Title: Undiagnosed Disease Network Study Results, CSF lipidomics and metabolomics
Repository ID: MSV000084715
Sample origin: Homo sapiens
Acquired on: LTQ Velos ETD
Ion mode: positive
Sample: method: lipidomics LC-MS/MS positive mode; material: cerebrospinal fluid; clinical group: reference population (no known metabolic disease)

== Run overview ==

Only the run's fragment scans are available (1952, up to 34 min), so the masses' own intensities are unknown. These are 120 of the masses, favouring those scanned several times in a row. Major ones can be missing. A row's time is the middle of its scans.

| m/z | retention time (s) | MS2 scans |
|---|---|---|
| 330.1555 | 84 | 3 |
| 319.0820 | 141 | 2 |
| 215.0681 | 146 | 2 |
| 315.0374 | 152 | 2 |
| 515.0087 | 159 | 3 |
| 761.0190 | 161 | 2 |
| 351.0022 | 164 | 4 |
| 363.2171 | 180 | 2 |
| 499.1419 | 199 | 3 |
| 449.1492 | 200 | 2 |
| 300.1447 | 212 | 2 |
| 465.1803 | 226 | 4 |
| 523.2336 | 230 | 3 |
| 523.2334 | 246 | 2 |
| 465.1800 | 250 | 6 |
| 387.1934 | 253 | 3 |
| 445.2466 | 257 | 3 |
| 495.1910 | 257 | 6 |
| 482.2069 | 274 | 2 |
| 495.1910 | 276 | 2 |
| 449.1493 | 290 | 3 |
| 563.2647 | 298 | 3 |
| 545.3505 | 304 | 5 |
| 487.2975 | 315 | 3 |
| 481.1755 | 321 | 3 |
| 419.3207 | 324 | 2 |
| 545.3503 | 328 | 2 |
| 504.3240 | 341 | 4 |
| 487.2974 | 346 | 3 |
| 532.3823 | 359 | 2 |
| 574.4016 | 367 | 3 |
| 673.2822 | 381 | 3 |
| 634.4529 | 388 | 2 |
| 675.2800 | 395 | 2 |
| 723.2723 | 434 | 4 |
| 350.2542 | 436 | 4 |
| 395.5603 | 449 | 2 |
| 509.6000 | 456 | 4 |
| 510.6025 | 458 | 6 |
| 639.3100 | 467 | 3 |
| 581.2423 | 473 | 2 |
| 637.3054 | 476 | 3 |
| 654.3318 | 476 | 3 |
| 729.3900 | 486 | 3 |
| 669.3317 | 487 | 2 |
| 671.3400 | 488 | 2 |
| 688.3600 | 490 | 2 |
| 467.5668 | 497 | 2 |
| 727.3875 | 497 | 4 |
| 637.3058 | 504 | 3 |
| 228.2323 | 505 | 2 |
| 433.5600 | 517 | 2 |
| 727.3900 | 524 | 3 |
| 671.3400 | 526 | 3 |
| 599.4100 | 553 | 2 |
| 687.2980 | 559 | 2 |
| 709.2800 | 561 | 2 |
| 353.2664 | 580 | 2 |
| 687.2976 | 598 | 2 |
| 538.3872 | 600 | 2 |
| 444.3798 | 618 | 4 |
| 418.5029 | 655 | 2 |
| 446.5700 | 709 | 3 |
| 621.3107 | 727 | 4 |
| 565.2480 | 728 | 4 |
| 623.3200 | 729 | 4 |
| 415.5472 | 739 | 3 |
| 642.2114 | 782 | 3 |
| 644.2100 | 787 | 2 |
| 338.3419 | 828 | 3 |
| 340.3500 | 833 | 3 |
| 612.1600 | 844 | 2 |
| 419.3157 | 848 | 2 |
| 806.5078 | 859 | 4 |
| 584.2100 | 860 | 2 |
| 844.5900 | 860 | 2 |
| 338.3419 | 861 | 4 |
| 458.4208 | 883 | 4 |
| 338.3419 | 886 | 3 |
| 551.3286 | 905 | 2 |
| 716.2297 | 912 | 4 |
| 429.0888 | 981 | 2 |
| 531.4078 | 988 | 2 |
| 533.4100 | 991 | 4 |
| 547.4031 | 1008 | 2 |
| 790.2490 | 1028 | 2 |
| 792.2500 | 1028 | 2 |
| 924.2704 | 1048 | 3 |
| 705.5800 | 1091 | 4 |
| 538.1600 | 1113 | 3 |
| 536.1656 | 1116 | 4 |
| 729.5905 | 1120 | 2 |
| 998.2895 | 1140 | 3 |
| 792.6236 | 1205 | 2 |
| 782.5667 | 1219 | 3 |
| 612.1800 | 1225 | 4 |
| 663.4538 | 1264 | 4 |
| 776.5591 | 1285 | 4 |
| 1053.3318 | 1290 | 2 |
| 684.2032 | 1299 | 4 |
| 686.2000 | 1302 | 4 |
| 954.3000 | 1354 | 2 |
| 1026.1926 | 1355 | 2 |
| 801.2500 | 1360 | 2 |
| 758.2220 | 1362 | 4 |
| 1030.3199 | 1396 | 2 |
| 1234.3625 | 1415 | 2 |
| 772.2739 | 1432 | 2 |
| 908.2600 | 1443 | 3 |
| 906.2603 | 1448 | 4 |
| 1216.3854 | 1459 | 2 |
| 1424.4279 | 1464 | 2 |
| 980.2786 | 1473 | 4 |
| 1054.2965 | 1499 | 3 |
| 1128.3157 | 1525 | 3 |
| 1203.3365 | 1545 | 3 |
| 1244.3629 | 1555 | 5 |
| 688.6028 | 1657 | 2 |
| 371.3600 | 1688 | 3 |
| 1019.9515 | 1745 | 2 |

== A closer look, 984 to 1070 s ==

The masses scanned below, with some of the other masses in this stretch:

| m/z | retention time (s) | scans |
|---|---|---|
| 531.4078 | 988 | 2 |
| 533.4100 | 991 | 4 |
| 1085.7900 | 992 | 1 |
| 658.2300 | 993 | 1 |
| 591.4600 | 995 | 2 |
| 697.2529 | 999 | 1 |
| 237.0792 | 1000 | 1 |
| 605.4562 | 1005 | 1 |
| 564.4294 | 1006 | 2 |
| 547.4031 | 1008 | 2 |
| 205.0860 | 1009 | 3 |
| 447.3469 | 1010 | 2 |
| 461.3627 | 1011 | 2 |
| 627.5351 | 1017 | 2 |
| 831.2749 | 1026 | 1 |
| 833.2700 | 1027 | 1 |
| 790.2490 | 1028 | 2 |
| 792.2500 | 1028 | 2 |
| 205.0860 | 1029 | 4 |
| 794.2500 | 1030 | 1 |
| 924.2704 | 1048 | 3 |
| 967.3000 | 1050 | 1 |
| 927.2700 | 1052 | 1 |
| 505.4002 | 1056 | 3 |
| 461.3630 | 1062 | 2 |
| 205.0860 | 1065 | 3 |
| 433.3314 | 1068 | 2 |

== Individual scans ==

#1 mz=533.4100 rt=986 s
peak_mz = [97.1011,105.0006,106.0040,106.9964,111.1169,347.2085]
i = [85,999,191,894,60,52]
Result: Fragments with one fitting formula: 111.1169 C8H15+, 97.1011 C7H13+. No formula scored well. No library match.

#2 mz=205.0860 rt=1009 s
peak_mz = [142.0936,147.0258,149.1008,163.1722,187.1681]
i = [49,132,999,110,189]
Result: Composition C12H13O3+; not identified further. This scan alone may not settle the call. Much of the strong signal is not assigned to this ion.

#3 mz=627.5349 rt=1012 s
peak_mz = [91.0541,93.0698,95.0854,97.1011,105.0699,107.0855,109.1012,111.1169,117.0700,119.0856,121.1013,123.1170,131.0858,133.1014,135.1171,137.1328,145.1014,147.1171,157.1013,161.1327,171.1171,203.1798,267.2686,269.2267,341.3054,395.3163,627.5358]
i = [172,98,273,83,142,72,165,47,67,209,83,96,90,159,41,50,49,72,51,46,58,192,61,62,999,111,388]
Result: Ion formula probably C41H71O4+.
Annotated peaks: 91.0541 C7H7+; 93.0698 C7H9+; 95.0854 C7H11+; 97.1011 C7H13+; 105.0699 C8H9+; 107.0855 C8H11+; 109.1012 C8H13+; 111.1169 C8H15+; 117.0700 C9H9+; 119.0856 C9H11+; 121.1013 C9H13+; 123.1170 C9H15+; 131.0858 C10H11+; 133.1014 C10H13+; 135.1171 C10H15+; 137.1328 C10H17+; 145.1014 C11H13+; 147.1171 C11H15+; 157.1013 C12H13+; 161.1327 C12H17+; 171.1171 C13H15+; 203.1798 C15H23+; 267.2686 C18H35O+; 269.2267 C20H29+; 341.3054 C21H41O3+; 395.3163 C24H43O4+; 627.5358 C41H71O4+ (precursor)

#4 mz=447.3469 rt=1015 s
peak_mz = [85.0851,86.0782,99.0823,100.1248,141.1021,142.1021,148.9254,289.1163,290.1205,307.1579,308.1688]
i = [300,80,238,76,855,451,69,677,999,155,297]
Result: Ion formula probably C28H47O4+. This scan alone may not settle the call. Much of the strong signal is not assigned to this ion.

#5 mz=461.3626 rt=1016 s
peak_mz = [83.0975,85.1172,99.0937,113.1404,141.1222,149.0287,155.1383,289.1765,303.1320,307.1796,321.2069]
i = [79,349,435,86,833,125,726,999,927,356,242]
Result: Ion formula probably C29H49O4+. This scan alone may not settle the call. Much of the strong signal is not assigned to this ion.

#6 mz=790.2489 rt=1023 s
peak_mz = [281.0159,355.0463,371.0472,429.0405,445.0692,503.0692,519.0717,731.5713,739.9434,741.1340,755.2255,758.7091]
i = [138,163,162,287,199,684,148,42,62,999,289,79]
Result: Likely siloxane background ion. This scan alone may not settle the call.

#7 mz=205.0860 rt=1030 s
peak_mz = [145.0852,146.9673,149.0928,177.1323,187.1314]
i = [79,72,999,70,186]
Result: Composition C12H13O3+; not identified further. This scan alone may not settle the call. Much of the strong signal is not assigned to this ion.

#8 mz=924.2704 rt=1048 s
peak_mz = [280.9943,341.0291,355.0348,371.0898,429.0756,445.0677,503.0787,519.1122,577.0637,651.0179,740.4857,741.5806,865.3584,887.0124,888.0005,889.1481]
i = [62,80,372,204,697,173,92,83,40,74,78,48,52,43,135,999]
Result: Likely siloxane background ion. This scan alone may not settle the call.

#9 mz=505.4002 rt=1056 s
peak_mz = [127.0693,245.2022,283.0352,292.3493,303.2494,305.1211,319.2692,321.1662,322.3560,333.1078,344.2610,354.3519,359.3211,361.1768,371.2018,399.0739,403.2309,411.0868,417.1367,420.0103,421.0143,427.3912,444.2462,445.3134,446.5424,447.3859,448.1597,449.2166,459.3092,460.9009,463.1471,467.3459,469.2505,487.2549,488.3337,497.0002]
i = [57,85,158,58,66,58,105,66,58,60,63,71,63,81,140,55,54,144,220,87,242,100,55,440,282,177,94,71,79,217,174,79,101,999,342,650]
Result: Ion formula probably C30H53N2O4+. This scan alone may not settle the call. Much of the strong signal is not assigned to this ion.

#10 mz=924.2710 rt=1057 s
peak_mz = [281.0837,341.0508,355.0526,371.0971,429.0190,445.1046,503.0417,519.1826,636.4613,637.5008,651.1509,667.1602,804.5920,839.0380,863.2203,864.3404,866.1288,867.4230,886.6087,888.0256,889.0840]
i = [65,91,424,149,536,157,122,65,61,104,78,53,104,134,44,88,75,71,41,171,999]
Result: Likely siloxane background ion. This scan alone may not settle the call.

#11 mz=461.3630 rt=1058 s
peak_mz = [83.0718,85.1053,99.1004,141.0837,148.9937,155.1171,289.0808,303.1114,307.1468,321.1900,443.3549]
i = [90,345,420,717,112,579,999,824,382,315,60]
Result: Composition C29H49O4+; not identified further. This scan alone may not settle the call. Much of the strong signal is not assigned to this ion.

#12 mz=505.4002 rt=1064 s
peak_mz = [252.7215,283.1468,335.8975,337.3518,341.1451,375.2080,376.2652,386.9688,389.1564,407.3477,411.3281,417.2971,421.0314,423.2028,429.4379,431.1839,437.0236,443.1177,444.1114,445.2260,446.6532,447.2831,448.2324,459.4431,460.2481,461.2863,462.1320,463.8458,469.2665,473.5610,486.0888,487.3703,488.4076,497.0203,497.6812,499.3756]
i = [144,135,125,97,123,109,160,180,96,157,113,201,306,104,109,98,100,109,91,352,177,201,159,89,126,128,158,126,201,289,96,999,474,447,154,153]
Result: Ion formula probably C30H53N2O4+. This scan alone may not settle the call.

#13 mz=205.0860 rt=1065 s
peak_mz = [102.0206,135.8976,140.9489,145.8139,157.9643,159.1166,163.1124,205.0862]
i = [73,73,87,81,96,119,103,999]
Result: Ion formula probably C12H13O3+. This scan alone may not settle the call.

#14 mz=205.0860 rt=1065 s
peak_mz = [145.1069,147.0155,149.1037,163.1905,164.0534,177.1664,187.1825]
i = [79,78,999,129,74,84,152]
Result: Ion formula probably C12H13O3+. This scan alone may not settle the call. Much of the strong signal is not assigned to this ion.

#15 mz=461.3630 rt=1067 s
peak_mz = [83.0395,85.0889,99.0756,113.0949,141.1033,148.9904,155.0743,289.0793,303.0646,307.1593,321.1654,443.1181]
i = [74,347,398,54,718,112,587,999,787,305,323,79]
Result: Ion formula probably C29H49O4+. This scan alone may not settle the call. Much of the strong signal is not assigned to this ion.

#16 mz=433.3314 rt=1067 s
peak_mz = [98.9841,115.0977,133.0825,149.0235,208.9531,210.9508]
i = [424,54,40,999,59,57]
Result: Ion formula probably C27H45O4+.
Possible structures for C27H44O4 [M+H]+ (probability): 0.16 2-O-decyl 1-O-nonyl benzene-1,2-dicarboxylate, CCCCCCCCCCOC(=O)c1ccccc1C(=O)OCCCCCCCCC; 0.84 other
Annotated peaks: 149.0235 C8H5O3+

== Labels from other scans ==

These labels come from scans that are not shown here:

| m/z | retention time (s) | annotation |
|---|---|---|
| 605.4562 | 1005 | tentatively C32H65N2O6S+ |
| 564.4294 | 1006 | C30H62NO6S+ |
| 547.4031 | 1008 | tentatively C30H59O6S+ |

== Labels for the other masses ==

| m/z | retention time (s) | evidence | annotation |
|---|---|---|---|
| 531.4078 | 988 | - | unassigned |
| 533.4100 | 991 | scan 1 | unassigned |
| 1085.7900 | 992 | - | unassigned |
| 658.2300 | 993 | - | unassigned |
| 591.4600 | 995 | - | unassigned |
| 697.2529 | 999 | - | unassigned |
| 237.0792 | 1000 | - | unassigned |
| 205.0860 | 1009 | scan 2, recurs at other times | probably C12H13O3+ (the spectrum may be mixed) (perhaps background, or a peak's tail) |
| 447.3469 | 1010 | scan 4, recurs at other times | tentatively C28H47O4+ (the spectrum may be mixed) (perhaps background, or a peak's tail) |
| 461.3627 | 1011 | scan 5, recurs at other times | tentatively C29H49O4+ (the spectrum may be mixed) (perhaps background, or a peak's tail) |
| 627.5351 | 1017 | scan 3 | tentatively C41H71O4+ |
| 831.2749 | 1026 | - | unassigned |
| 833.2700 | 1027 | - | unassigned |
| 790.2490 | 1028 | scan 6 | probably a siloxane background ion |
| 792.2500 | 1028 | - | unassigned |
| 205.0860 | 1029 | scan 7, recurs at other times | probably C12H13O3+ (the spectrum may be mixed) (perhaps background, or a peak's tail) |
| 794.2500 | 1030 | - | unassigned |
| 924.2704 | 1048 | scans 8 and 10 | probably a siloxane background ion |
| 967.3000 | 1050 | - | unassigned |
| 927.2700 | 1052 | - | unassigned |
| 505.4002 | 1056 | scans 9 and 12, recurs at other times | tentatively C30H53N2O4+ (the spectrum may be mixed) (perhaps background, or a peak's tail) |
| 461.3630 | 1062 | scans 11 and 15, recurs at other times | probably C29H49O4+ (the spectrum may be mixed) (perhaps background, or a peak's tail) |
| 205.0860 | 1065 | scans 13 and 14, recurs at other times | tentatively C12H13O3+ (perhaps background, or a peak's tail) |
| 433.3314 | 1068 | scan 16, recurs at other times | tentatively C27H45O4+ (perhaps background, or a peak's tail) |